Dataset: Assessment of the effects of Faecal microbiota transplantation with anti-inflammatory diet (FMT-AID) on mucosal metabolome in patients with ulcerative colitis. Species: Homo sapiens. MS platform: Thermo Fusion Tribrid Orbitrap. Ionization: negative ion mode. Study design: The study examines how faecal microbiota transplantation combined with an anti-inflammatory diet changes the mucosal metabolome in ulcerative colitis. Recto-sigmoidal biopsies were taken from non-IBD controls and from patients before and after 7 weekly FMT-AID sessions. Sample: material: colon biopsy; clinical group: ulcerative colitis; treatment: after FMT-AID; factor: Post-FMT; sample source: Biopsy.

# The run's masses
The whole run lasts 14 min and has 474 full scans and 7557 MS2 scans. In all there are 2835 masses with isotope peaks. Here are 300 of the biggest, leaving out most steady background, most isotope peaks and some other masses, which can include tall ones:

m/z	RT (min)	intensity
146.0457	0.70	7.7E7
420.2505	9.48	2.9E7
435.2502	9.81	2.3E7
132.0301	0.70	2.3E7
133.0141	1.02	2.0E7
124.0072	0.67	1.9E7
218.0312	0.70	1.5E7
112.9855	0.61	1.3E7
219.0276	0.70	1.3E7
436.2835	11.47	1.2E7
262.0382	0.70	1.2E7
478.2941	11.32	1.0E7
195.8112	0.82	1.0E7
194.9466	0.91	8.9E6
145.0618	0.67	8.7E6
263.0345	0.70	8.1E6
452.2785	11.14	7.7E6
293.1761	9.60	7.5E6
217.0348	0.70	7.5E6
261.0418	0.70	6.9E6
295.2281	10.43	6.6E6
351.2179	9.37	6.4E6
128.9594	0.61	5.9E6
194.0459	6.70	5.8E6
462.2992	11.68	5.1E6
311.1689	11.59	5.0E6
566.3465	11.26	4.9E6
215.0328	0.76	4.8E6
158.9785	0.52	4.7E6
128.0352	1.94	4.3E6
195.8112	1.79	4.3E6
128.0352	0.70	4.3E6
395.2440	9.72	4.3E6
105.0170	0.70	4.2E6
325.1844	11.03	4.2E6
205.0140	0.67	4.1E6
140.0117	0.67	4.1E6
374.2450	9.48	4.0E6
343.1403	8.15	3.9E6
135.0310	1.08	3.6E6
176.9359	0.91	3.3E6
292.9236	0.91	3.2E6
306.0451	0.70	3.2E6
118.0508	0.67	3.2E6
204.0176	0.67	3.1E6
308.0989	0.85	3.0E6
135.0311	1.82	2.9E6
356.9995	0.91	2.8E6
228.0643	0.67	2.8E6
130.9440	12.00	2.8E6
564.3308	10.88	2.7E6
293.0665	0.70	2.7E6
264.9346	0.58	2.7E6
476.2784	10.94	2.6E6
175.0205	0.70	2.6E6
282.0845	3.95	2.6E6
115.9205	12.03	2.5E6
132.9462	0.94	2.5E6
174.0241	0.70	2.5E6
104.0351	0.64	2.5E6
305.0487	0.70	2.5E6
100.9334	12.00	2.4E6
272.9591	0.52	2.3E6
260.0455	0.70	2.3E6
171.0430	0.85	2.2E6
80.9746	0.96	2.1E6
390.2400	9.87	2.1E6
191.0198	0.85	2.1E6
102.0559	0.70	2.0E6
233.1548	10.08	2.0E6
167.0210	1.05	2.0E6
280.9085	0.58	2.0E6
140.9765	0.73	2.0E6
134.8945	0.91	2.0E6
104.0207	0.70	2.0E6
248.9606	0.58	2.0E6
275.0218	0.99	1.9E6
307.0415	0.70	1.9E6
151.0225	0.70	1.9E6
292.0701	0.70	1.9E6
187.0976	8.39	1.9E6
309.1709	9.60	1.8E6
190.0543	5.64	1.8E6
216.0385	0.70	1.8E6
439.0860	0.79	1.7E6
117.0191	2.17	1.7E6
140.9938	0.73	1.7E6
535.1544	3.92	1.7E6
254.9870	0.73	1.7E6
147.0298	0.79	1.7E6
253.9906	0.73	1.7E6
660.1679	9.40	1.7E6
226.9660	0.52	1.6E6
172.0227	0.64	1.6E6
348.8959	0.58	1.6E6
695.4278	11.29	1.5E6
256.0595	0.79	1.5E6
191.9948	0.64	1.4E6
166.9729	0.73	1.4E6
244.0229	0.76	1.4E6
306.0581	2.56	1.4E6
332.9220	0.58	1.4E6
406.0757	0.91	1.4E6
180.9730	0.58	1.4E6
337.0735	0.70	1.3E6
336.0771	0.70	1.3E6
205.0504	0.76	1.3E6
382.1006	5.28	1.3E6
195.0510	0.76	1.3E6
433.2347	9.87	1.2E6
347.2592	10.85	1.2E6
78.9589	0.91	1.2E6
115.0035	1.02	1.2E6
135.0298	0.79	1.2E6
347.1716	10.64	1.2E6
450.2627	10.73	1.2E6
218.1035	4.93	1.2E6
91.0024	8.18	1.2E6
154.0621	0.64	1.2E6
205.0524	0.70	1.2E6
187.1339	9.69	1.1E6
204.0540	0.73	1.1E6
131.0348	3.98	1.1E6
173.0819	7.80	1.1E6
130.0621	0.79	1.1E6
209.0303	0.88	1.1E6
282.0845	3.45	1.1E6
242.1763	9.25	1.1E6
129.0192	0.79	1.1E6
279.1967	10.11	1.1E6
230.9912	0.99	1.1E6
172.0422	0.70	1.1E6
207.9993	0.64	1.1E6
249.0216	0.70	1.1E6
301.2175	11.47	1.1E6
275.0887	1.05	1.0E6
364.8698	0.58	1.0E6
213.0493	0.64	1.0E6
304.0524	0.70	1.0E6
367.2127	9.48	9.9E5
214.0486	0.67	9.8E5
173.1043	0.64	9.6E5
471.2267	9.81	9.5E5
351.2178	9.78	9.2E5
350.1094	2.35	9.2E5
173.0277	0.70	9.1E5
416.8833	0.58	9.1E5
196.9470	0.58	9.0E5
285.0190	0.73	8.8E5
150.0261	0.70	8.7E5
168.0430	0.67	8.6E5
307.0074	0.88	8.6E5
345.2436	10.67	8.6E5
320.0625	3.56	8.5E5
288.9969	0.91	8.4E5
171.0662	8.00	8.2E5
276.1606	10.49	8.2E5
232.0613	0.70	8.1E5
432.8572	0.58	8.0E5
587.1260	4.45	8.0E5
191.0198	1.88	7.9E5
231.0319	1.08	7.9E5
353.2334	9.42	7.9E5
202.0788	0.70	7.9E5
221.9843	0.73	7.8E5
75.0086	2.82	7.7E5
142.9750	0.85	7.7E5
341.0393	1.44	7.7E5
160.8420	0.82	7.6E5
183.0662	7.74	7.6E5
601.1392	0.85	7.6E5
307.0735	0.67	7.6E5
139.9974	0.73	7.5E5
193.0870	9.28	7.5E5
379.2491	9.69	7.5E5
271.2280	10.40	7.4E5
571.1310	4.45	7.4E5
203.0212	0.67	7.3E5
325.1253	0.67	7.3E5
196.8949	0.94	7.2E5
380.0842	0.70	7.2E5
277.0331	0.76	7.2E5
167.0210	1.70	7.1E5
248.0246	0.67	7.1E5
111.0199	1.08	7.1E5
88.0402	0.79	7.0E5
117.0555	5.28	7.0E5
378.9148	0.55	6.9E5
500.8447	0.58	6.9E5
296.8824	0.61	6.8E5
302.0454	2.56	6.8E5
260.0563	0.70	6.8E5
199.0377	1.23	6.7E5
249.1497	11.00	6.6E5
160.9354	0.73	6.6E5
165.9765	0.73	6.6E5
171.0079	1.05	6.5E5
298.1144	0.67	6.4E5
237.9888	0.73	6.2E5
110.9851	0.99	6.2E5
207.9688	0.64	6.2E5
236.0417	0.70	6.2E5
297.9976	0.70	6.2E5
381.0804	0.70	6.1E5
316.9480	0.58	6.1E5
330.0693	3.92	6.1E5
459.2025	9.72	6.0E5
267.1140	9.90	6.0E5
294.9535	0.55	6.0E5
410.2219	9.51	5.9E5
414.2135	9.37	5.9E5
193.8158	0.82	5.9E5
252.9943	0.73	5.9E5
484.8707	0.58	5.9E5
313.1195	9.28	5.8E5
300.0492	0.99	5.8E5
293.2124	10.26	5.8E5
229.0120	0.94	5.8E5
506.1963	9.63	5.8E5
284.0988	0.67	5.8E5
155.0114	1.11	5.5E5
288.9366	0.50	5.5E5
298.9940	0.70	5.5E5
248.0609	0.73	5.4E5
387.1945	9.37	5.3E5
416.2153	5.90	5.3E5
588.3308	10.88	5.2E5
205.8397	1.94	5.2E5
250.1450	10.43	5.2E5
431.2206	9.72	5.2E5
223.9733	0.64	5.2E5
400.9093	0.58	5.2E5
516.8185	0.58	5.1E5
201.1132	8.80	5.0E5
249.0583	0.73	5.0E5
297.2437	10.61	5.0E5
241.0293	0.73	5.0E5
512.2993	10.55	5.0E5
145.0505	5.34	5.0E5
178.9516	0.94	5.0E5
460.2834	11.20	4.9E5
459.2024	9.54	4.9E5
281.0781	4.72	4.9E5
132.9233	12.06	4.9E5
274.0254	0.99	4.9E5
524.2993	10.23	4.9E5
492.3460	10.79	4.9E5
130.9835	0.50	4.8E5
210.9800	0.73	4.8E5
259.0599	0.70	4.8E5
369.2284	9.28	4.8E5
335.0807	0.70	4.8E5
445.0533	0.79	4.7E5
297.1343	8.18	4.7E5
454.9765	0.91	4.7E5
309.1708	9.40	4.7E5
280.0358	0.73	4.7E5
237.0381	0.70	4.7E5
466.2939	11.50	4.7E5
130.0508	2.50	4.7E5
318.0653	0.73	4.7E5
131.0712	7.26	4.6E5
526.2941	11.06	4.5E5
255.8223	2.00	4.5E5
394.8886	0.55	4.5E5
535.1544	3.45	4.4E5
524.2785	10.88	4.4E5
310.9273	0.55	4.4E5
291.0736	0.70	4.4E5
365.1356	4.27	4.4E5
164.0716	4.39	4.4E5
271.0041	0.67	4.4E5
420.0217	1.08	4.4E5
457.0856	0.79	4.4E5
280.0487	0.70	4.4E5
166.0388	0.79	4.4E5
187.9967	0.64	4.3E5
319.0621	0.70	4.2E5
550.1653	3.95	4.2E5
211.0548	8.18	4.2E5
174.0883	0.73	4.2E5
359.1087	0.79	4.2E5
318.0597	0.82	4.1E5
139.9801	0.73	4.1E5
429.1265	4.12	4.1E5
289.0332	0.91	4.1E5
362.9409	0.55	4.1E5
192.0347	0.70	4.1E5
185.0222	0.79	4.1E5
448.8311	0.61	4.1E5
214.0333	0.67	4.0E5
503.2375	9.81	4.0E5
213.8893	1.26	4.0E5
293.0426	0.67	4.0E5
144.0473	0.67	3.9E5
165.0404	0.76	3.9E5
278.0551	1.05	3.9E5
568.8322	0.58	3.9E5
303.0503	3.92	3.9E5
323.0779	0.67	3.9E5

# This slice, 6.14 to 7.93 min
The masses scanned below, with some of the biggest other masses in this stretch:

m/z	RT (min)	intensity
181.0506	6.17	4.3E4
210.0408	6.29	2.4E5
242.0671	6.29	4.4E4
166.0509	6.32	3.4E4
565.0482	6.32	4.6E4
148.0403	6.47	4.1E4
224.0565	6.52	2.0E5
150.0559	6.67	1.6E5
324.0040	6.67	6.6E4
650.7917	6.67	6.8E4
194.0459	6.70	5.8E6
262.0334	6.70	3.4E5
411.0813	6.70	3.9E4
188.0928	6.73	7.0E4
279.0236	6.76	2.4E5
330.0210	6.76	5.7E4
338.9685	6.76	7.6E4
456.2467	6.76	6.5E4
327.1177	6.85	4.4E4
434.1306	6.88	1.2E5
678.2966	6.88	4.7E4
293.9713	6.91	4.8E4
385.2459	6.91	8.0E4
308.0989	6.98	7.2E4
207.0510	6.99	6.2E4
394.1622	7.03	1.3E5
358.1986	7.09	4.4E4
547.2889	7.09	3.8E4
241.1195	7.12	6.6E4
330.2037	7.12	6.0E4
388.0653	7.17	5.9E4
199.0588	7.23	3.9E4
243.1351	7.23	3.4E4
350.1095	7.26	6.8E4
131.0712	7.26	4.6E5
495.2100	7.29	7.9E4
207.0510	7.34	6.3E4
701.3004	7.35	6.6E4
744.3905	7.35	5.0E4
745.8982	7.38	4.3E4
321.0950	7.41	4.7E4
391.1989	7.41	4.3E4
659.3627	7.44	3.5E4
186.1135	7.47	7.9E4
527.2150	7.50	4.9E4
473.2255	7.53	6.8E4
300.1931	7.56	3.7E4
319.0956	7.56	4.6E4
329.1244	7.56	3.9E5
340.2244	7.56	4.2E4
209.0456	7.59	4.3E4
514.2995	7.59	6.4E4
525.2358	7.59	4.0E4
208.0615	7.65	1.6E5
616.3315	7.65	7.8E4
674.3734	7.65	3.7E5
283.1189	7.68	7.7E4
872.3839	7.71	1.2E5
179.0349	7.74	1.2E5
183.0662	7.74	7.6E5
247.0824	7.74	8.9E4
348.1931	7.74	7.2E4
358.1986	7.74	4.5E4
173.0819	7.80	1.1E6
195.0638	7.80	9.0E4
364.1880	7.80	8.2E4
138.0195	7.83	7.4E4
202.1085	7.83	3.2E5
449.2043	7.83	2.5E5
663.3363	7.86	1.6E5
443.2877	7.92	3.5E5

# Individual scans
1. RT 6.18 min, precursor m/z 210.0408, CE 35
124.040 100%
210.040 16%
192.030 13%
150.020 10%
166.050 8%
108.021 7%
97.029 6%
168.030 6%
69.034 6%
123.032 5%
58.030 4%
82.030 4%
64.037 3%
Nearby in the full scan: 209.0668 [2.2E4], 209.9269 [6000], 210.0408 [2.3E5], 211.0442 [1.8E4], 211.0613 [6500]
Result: The ion is C9H8NO5-. Estimated probability 1.00. Class: Benzene and substituted derivatives.
Assigned peaks: 69.034 C4H5O-; 97.029 C5H5O2-; 124.040 C6H6NO2- (loss of C3H2O3); 150.020 C7H4NO3- (loss of C2H4O2); 166.050 C8H8NO3- (loss of CO2); 168.030 C7H6NO4- (loss of C2H2O); 192.030 C9H6NO4- (loss of H2O); 210.040 C9H8NO5- (precursor)

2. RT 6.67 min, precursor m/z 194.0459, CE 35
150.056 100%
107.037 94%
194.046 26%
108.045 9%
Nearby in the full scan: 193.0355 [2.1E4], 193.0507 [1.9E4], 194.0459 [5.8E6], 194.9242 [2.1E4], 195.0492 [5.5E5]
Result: N-Acetyl Mesalazine, CC(=O)Nc1ccc(O)c(C(=O)O)c1; C9H9NO4, [M-H]-. No standard was run. Estimated probability 0.96. Class: Benzene and substituted derivatives.
Assigned peaks: 107.037 C6H5NO-•; 108.045 C6H6NO- (loss of C3H2O3); 150.056 C8H8NO2- (loss of CO2); 194.046 C9H8NO4- (precursor)
Ranked candidates for C9H9NO4 [M-H]-: N-Acetyl Mesalazine, CC(=O)Nc1ccc(O)c(C(=O)O)c1: 96%; something else: 4%

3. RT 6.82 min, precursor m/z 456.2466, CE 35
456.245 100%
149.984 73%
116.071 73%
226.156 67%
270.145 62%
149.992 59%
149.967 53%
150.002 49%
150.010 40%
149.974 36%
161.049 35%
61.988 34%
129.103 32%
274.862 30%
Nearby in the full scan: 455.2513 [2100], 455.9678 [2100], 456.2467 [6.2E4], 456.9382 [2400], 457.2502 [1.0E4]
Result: The ion is C20H34N5O7-. A better scan would help confirm this. Estimated probability 0.98.
Assigned peaks: 116.071 C5H10NO2-; 129.103 C6H13N2O-; 149.967 C2NO7-; 226.156 C11H20N3O2-; 270.145 C12H20N3O4-; 456.245 C20H34N5O7- (precursor)

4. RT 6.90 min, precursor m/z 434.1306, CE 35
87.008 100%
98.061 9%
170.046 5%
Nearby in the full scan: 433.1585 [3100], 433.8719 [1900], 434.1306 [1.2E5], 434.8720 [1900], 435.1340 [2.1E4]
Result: Ion formula probably C17H24NO12-. Estimated probability 0.72.
Assigned peaks: 87.008 C3H3O3-; 98.061 C5H8NO-; 170.046 C7H8NO4-
Ranked candidates for C17H25NO12 [M-H]-: CC(=O)NC1C(O)CC(O)(C(=O)O)OC1C(OC(C)=O)C(COC(C)=O)OC(C)=O: 33%; something else: 67%

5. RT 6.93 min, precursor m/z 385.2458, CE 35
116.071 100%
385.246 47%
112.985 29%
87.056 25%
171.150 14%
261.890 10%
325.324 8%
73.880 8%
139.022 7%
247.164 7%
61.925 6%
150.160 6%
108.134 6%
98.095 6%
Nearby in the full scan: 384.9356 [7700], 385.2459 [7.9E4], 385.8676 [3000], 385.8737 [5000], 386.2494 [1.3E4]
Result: Tentative formulas, best first: C18H33N4O5-, score 0.40.

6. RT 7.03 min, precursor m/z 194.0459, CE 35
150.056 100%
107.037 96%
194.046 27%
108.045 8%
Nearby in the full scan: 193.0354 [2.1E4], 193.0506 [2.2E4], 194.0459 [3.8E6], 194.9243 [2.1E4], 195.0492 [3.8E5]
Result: The ion is C9H8NO4-. Estimated probability 1.00. Class: Benzene and substituted derivatives.
Assigned peaks: 107.037 C6H5NO-•; 108.045 C6H6NO- (loss of C3H2O3); 150.056 C8H8NO2- (loss of CO2); 194.046 C9H8NO4- (precursor)

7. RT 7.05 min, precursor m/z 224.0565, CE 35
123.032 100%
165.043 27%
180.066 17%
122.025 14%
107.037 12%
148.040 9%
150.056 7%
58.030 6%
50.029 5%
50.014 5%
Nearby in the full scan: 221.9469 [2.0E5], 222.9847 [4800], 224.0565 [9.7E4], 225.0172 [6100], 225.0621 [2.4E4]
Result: Ion C10H10NO5-, likely [M-H]- of C10H11NO5; structure open. Estimated probability 1.00. Class: Benzene and substituted derivatives.
Assigned peaks: 58.030 C2H4NO-; 107.037 C6H5NO-•; 122.025 C6H4NO2-; 123.032 C6H5NO2-•; 148.040 C8H6NO2- (loss of C2H4O3); 150.056 C8H8NO2- (loss of C2H2O3); 165.043 C8H7NO3-•; 180.066 C9H10NO3- (loss of CO2)
Ranked candidates for C10H11NO5 [M-H]-: 3-acetamido-4-hydroxy-5-methoxybenzoic acid, COc1cc(C(=O)O)cc(NC(C)=O)c1O: 14%; COc1c(O)cc(C(=O)O)cc1NC(C)=O (in silico): 7%; COc1cc(O)c(C(=O)O)cc1NC(C)=O (in silico): 3%; something else: 76%

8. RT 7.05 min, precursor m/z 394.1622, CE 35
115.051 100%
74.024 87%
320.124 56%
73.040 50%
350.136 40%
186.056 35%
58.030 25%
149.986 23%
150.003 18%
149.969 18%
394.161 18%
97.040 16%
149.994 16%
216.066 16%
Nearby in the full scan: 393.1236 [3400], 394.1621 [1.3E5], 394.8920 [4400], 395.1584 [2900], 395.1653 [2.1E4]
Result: The ion is C18H24N3O7-. Estimated probability 1.00. Class: Polypeptides.
Assigned peaks: 58.030 C2H4NO-; 73.040 C2H5N2O-; 74.024 C2H4NO2-; 97.040 C4H5N2O-; 115.051 C4H7N2O2-; 186.056 C11H8NO2-; 216.066 C12H10NO3-; 320.124 C15H18N3O5- (loss of C3H6O2); 350.136 C16H20N3O6- (loss of C2H4O); 394.161 C18H24N3O7- (precursor)

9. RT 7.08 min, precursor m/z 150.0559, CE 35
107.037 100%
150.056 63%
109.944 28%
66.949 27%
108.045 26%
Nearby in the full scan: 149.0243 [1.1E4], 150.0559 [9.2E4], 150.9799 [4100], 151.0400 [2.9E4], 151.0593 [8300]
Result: This mass peaks at the same time as that of scan 2, whose fragments include this mass, so it may be a piece broken off in the ion source. Going by this scan only: Ion C8H8NO2-, likely [M-H]- of C8H9NO2; structure open. Estimated probability 0.99.
Assigned peaks: 107.037 C6H5NO-•; 108.045 C6H6NO- (loss of C2H2O); 150.056 C8H8NO2- (precursor)
Ranked candidates for C8H9NO2 [M-H]-: Acetaminophen, CC(=O)Nc1ccc(O)cc1: 36%; 2-Acetamidophenol, CC(=O)Nc1ccccc1O: 6%; something else: 58%

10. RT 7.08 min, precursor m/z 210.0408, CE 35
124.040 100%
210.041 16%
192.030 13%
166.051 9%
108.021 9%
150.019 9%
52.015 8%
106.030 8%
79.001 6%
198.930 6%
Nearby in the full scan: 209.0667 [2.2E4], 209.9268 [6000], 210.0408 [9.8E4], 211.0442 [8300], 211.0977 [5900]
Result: The ion is C9H8NO5-. Estimated probability 1.00. Class: Benzene and substituted derivatives.
Assigned peaks: 106.030 C6H4NO-; 124.040 C6H6NO2- (loss of C3H2O3); 150.019 C7H4NO3- (loss of C2H4O2); 166.051 C8H8NO3- (loss of CO2); 192.030 C9H6NO4- (loss of H2O); 210.041 C9H8NO5- (precursor)

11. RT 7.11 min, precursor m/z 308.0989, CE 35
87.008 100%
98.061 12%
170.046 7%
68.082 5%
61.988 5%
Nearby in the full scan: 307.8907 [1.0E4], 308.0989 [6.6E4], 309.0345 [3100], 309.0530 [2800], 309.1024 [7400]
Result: The ion is C11H18NO9-. Estimated probability 1.00. Class: Organooxygen compounds.
Assigned peaks: 87.008 C3H3O3-; 98.061 C5H8NO-; 170.046 C7H8NO4-

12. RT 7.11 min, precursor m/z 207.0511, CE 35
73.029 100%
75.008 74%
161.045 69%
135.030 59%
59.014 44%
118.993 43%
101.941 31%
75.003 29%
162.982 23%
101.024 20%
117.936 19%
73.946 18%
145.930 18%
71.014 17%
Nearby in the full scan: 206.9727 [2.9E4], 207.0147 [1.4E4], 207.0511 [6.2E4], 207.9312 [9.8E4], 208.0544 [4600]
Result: The ion is C7H11O7-. Estimated probability 0.99.
Assigned peaks: 59.014 C2H3O2-; 71.014 C3H3O2-; 73.029 C3H5O2-; 75.008 C2H3O3-; 101.024 C4H5O3-; 135.030 C4H7O5- (loss of C3H4O2); 161.045 C6H9O5- (loss of CH2O2)

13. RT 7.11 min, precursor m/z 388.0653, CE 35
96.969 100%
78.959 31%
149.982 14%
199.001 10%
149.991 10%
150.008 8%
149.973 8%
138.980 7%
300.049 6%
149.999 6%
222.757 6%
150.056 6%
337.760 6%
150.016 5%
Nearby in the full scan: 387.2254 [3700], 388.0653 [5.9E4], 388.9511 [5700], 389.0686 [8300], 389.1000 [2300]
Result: The ion is C11H19NO12P-. Estimated probability 1.00. Class: Organooxygen compounds.
Assigned peaks: 78.959 O3P-; 96.969 H2O4P-; 138.980 C2H4O5P-; 150.056 C8H8NO2-; 199.001 C4H8O7P-; 300.049 C8H15NO9P- (loss of C3H4O3)

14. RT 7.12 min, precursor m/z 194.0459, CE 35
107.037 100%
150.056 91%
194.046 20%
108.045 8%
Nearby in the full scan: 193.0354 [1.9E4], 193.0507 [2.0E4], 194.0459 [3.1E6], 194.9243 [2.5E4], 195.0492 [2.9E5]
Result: N-Acetyl Mesalazine, CC(=O)Nc1ccc(O)c(C(=O)O)c1; C9H9NO4, [M-H]-. No standard was run. Estimated probability 0.96. Class: Benzene and substituted derivatives.
Assigned peaks: 107.037 C6H5NO-•; 108.045 C6H6NO- (loss of C3H2O3); 150.056 C8H8NO2- (loss of CO2); 194.046 C9H8NO4- (precursor)
Ranked candidates for C9H9NO4 [M-H]-: N-Acetyl Mesalazine, CC(=O)Nc1ccc(O)c(C(=O)O)c1: 96%; something else: 4%

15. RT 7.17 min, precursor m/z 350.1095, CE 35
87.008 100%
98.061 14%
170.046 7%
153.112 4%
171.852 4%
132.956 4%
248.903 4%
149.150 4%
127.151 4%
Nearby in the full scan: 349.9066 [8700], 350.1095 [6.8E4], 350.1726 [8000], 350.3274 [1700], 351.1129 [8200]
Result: Ion C13H20NO10-, likely [M-H]- of C13H21NO10; structure open. Estimated probability 0.94. Class: Organooxygen compounds.
Assigned peaks: 87.008 C3H3O3-; 98.061 C5H8NO-; 170.046 C7H8NO4-
Ranked candidates for C13H21NO10 [M-H]-: N-Acetyl-9-O-acetylneuraminic acid, CC(=O)NC1C(O)CC(O)(C(=O)O)OC1C(O)C(O)COC(C)=O: 47%; 7-O-Acetyl-N-acetylneuraminic acid, CC(=O)NC1C(O)CC(O)(C(=O)O)OC1C(OC(C)=O)C(O)CO: 10%; CC(=O)NC(C(O)CC(=O)C(=O)O)C(O)C(O)C(O)COC(C)=O: 5%; CC(=O)NC1C(O)CC(O)(C(=O)O)OC1C(O)C(CO)OC(C)=O: 4%; CC(=O)NC1C(OC(C)=O)CC(O)(C(=O)O)OC1C(O)C(O)CO: 3%; something else: 31%

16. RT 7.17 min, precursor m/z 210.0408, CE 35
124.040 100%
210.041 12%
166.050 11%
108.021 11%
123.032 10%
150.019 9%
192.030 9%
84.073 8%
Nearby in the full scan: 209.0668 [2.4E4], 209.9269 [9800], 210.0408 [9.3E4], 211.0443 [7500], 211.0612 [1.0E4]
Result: The ion is C9H8NO5-. Estimated probability 1.00. Class: Benzene and substituted derivatives.
Assigned peaks: 108.021 C6H4O2-•; 123.032 C6H5NO2-•; 124.040 C6H6NO2- (loss of C3H2O3); 150.019 C7H4NO3- (loss of C2H4O2); 166.050 C8H8NO3- (loss of CO2); 192.030 C9H6NO4- (loss of H2O); 210.041 C9H8NO5- (precursor)

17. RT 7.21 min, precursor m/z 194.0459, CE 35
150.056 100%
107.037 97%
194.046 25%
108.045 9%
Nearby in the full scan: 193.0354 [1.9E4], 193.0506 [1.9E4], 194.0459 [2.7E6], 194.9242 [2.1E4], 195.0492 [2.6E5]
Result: N-Acetyl Mesalazine, CC(=O)Nc1ccc(O)c(C(=O)O)c1; C9H9NO4, [M-H]-. No standard was run. Estimated probability 0.96. Class: Benzene and substituted derivatives.
Assigned peaks: 107.037 C6H5NO-•; 108.045 C6H6NO- (loss of C3H2O3); 150.056 C8H8NO2- (loss of CO2); 194.046 C9H8NO4- (precursor)
Ranked candidates for C9H9NO4 [M-H]-: N-Acetyl Mesalazine, CC(=O)Nc1ccc(O)c(C(=O)O)c1: 96%; something else: 4%

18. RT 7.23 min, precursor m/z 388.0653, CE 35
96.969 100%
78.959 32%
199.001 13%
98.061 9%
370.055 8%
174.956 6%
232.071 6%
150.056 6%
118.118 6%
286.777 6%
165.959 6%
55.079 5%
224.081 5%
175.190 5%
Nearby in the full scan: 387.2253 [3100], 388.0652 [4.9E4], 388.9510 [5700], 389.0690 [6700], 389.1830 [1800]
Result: The ion is C11H19NO12P-. Estimated probability 1.00. Class: Organooxygen compounds.
Assigned peaks: 78.959 O3P-; 96.969 H2O4P-; 98.061 C5H8NO-; 150.056 C8H8NO2-; 199.001 C4H8O7P-

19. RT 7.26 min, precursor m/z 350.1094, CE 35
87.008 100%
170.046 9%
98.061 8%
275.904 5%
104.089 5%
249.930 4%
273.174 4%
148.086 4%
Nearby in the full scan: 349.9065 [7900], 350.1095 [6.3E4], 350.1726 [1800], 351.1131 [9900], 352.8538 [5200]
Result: Ion C13H20NO10-, likely [M-H]- of C13H21NO10; structure open. Estimated probability 0.93. Class: Organooxygen compounds.
Assigned peaks: 87.008 C3H3O3-; 98.061 C5H8NO-; 170.046 C7H8NO4-
Ranked candidates for C13H21NO10 [M-H]-: N-Acetyl-9-O-acetylneuraminic acid, CC(=O)NC1C(O)CC(O)(C(=O)O)OC1C(O)C(O)COC(C)=O: 49%; 7-O-Acetyl-N-acetylneuraminic acid, CC(=O)NC1C(O)CC(O)(C(=O)O)OC1C(OC(C)=O)C(O)CO: 11%; CC(=O)NC1C(OC(C)=O)CC(O)(C(=O)O)OC1C(O)C(O)CO: 6%; CC(=O)NC1C(O)CC(O)(C(=O)O)OC1C(O)C(CO)OC(C)=O: 4%; something else: 30%

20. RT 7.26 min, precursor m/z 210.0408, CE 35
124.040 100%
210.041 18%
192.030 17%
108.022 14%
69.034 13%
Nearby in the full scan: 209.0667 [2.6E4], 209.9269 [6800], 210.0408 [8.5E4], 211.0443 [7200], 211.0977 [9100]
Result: The ion is C9H8NO5-. Estimated probability 0.98.
Assigned peaks: 69.034 C4H5O-; 108.022 C6H4O2-•; 124.040 C6H6NO2- (loss of C3H2O3); 192.030 C9H6NO4- (loss of H2O); 210.041 C9H8NO5- (precursor)

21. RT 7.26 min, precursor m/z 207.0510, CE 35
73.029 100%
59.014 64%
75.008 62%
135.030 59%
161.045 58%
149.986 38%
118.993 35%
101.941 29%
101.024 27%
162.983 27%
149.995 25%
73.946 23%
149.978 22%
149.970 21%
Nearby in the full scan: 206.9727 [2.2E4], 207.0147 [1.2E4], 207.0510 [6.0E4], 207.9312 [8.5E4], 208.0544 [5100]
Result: The ion is C7H11O7-. Estimated probability 1.00.
Assigned peaks: 59.014 C2H3O2-; 73.029 C3H5O2-; 75.008 C2H3O3-; 101.024 C4H5O3-; 135.030 C4H7O5- (loss of C3H4O2); 161.045 C6H9O5- (loss of CH2O2)

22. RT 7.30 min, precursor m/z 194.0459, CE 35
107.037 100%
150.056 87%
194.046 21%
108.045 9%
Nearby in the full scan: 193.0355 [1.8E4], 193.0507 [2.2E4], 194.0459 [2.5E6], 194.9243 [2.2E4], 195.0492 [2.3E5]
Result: N-Acetyl Mesalazine, CC(=O)Nc1ccc(O)c(C(=O)O)c1; C9H9NO4, [M-H]-. No standard was run. Estimated probability 0.96. Class: Benzene and substituted derivatives.
Assigned peaks: 107.037 C6H5NO-•; 108.045 C6H6NO- (loss of C3H2O3); 150.056 C8H8NO2- (loss of CO2); 194.046 C9H8NO4- (precursor)
Ranked candidates for C9H9NO4 [M-H]-: N-Acetyl Mesalazine, CC(=O)Nc1ccc(O)c(C(=O)O)c1: 96%; something else: 4%

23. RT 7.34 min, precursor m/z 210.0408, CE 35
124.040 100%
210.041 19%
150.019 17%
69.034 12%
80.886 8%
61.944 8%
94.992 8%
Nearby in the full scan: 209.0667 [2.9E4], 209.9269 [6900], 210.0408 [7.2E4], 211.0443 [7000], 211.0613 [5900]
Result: The ion is C9H8NO5-. Estimated probability 1.00. Class: Benzene and substituted derivatives.
Assigned peaks: 69.034 C4H5O-; 124.040 C6H6NO2- (loss of C3H2O3); 150.019 C7H4NO3- (loss of C2H4O2); 210.041 C9H8NO5- (precursor)

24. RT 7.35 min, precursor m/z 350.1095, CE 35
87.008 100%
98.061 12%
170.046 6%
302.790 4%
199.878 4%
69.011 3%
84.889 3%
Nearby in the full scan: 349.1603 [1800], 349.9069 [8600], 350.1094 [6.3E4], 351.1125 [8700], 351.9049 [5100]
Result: Ion C13H20NO10-, likely [M-H]- of C13H21NO10; structure open. Estimated probability 0.95. Class: Organooxygen compounds.
Assigned peaks: 87.008 C3H3O3-; 98.061 C5H8NO-; 170.046 C7H8NO4-
Ranked candidates for C13H21NO10 [M-H]-: N-Acetyl-9-O-acetylneuraminic acid, CC(=O)NC1C(O)CC(O)(C(=O)O)OC1C(O)C(O)COC(C)=O: 47%; 7-O-Acetyl-N-acetylneuraminic acid, CC(=O)NC1C(O)CC(O)(C(=O)O)OC1C(OC(C)=O)C(O)CO: 10%; CC(=O)NC(C(O)CC(=O)C(=O)O)C(O)C(O)C(O)COC(C)=O: 5%; CC(=O)NC1C(O)CC(O)(C(=O)O)OC1C(O)C(CO)OC(C)=O: 4%; CC(=O)NC1C(OC(C)=O)CC(O)(C(=O)O)OC1C(O)C(O)CO: 3%; something else: 31%

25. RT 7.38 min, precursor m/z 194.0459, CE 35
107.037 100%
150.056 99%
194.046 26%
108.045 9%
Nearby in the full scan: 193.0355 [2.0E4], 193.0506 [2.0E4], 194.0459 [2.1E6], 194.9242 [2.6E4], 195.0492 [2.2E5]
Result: N-Acetyl Mesalazine, CC(=O)Nc1ccc(O)c(C(=O)O)c1; C9H9NO4, [M-H]-. No standard was run. Estimated probability 0.96. Class: Benzene and substituted derivatives.
Assigned peaks: 107.037 C6H5NO-•; 108.045 C6H6NO- (loss of C3H2O3); 150.056 C8H8NO2- (loss of CO2); 194.046 C9H8NO4- (precursor)
Ranked candidates for C9H9NO4 [M-H]-: N-Acetyl Mesalazine, CC(=O)Nc1ccc(O)c(C(=O)O)c1: 96%; something else: 4%

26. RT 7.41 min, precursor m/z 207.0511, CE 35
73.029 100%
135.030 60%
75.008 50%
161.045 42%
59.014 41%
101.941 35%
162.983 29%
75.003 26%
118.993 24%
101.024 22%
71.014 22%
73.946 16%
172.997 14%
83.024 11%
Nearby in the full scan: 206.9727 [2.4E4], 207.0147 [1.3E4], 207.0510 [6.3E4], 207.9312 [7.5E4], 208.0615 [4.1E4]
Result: The ion is C7H11O7-. Estimated probability 0.99.
Assigned peaks: 59.014 C2H3O2-; 71.014 C3H3O2-; 73.029 C3H5O2-; 75.008 C2H3O3-; 101.024 C4H5O3-; 135.030 C4H7O5- (loss of C3H4O2); 161.045 C6H9O5- (loss of CH2O2)

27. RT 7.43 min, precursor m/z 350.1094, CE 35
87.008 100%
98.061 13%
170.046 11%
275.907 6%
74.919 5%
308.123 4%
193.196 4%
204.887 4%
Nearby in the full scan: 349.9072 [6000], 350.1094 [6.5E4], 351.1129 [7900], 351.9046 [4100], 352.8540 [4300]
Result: Ion C13H20NO10-, likely [M-H]- of C13H21NO10; structure open. Estimated probability 0.93. Class: Organooxygen compounds.
Assigned peaks: 87.008 C3H3O3-; 98.061 C5H8NO-; 170.046 C7H8NO4-
Ranked candidates for C13H21NO10 [M-H]-: N-Acetyl-9-O-acetylneuraminic acid, CC(=O)NC1C(O)CC(O)(C(=O)O)OC1C(O)C(O)COC(C)=O: 49%; 7-O-Acetyl-N-acetylneuraminic acid, CC(=O)NC1C(O)CC(O)(C(=O)O)OC1C(OC(C)=O)C(O)CO: 11%; CC(=O)NC1C(OC(C)=O)CC(O)(C(=O)O)OC1C(O)C(O)CO: 6%; CC(=O)NC1C(O)CC(O)(C(=O)O)OC1C(O)C(CO)OC(C)=O: 4%; something else: 30%

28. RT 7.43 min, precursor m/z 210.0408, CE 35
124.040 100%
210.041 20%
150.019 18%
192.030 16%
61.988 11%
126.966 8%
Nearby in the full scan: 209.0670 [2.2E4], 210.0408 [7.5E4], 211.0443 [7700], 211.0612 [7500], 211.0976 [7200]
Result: The ion is C9H8NO5-. Estimated probability 1.00. Class: Benzene and substituted derivatives.
Assigned peaks: 124.040 C6H6NO2- (loss of C3H2O3); 150.019 C7H4NO3- (loss of C2H4O2); 192.030 C9H6NO4- (loss of H2O); 210.041 C9H8NO5- (precursor)

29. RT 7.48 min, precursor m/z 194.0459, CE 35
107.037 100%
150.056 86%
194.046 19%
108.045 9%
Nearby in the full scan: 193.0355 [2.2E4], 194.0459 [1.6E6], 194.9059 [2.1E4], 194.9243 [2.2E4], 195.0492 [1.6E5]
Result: N-Acetyl Mesalazine, CC(=O)Nc1ccc(O)c(C(=O)O)c1; C9H9NO4, [M-H]-. No standard was run. Estimated probability 0.96. Class: Benzene and substituted derivatives.
Assigned peaks: 107.037 C6H5NO-•; 108.045 C6H6NO- (loss of C3H2O3); 150.056 C8H8NO2- (loss of CO2); 194.046 C9H8NO4- (precursor)
Ranked candidates for C9H9NO4 [M-H]-: N-Acetyl Mesalazine, CC(=O)Nc1ccc(O)c(C(=O)O)c1: 96%; something else: 4%

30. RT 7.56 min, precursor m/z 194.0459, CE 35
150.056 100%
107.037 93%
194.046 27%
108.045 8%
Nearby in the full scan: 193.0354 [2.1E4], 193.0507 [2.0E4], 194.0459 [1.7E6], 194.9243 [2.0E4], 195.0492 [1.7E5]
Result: The ion is C9H8NO4-. Estimated probability 1.00. Class: Benzene and substituted derivatives.
Assigned peaks: 107.037 C6H5NO-•; 108.045 C6H6NO- (loss of C3H2O3); 150.056 C8H8NO2- (loss of CO2); 194.046 C9H8NO4- (precursor)

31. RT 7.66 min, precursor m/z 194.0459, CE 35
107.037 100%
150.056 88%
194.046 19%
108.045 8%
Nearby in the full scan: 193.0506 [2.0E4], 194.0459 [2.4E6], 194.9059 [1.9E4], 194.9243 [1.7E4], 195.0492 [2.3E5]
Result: N-Acetyl Mesalazine, CC(=O)Nc1ccc(O)c(C(=O)O)c1; C9H9NO4, [M-H]-. No standard was run. Estimated probability 0.96. Class: Benzene and substituted derivatives.
Assigned peaks: 107.037 C6H5NO-•; 108.045 C6H6NO- (loss of C3H2O3); 150.056 C8H8NO2- (loss of CO2); 194.046 C9H8NO4- (precursor)
Ranked candidates for C9H9NO4 [M-H]-: N-Acetyl Mesalazine, CC(=O)Nc1ccc(O)c(C(=O)O)c1: 96%; something else: 4%

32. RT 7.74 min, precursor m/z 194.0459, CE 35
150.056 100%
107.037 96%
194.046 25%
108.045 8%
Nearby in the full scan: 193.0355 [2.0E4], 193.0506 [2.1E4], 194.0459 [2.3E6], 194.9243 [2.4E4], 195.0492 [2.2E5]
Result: The ion is C9H8NO4-. Estimated probability 1.00. Class: Benzene and substituted derivatives.
Assigned peaks: 107.037 C6H5NO-•; 108.045 C6H6NO- (loss of C3H2O3); 150.056 C8H8NO2- (loss of CO2); 194.046 C9H8NO4- (precursor)

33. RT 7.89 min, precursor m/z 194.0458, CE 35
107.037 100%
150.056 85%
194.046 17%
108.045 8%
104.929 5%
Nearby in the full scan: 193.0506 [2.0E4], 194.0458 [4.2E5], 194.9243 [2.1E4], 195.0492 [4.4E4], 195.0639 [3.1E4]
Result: The ion is C9H8NO4-. Estimated probability 1.00. Class: Benzene and substituted derivatives.
Assigned peaks: 107.037 C6H5NO-•; 108.045 C6H6NO- (loss of C3H2O3); 150.056 C8H8NO2- (loss of CO2); 194.046 C9H8NO4- (precursor)

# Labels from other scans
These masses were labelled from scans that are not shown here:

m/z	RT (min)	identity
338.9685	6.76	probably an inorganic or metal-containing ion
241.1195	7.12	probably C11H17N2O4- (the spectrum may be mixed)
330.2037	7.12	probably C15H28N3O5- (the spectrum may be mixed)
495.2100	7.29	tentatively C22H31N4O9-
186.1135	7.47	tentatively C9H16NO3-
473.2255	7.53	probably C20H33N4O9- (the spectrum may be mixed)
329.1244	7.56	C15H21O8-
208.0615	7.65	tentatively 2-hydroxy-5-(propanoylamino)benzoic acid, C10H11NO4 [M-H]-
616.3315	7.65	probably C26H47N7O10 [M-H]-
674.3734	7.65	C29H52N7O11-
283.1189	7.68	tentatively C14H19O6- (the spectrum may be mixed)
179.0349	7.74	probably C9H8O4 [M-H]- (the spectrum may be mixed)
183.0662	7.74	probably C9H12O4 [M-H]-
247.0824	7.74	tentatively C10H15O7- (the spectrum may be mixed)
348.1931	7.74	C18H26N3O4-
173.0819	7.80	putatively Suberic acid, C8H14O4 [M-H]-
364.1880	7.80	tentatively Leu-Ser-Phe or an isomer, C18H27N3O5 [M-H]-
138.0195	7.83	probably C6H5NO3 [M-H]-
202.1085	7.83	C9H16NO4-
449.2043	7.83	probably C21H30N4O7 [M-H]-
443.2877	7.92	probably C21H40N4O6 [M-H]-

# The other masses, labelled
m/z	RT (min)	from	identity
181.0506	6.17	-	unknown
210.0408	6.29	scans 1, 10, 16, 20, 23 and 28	C9H8NO5-
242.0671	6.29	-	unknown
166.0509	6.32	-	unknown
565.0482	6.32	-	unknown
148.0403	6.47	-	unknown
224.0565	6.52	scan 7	probably C10H11NO5 [M-H]-
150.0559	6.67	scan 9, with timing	C8H8NO2-, probably an in-source fragment of the molecule that gives 194.0459 (N-Acetyl Mesalazine)
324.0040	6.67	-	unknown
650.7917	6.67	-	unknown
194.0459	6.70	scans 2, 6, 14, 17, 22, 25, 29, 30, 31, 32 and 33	N-Acetyl Mesalazine, C9H9NO4 [M-H]-
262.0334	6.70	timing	probably [M-H+HCOONa]- of the molecule that gives 194.0459 (N-Acetyl Mesalazine)
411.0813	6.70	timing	probably [2M+Na-2H]- of the molecule that gives 194.0459 (N-Acetyl Mesalazine)
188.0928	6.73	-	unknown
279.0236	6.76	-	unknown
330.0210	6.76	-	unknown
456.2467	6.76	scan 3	probably C20H34N5O7-
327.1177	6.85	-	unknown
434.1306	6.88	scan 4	tentatively C17H24NO12-
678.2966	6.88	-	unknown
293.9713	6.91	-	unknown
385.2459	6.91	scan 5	unknown
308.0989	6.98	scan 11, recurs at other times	C11H18NO9- (perhaps background, or a peak's tail)
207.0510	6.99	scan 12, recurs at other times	C7H11O7- (perhaps background, or a peak's tail)
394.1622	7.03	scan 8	C18H24N3O7-
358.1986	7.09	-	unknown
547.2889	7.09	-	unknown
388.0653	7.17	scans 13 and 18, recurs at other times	C11H19NO12P- (perhaps background, or a peak's tail)
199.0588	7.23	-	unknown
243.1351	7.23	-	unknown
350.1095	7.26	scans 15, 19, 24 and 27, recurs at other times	probably C13H21NO10 [M-H]- (perhaps background, or a peak's tail)
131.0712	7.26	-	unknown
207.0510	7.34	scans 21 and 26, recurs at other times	C7H11O7- (perhaps background, or a peak's tail)
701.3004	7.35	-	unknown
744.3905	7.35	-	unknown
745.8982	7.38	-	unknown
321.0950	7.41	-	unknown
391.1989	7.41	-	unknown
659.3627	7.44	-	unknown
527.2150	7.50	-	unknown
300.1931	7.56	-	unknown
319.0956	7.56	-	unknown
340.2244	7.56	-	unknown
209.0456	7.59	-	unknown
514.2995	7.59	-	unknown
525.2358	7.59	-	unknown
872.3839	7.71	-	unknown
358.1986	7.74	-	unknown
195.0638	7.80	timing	probably [M+Na-2H]- of the molecule that gives 173.0819 (putatively Suberic acid)
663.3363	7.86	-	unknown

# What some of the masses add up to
- At 6.70 min, 4 masses probably come from one molecule, N-Acetyl Mesalazine (C9H9NO4): 194.0459 [M-H]-, 262.0334 [M-H+HCOONa]-, 411.0813 [2M+Na-2H]- and 150.0559 fragment.
- At 7.80 min, 2 masses probably come from one molecule, putatively Suberic acid (C8H14O4): 173.0819 [M-H]- and 195.0638 [M+Na-2H]-.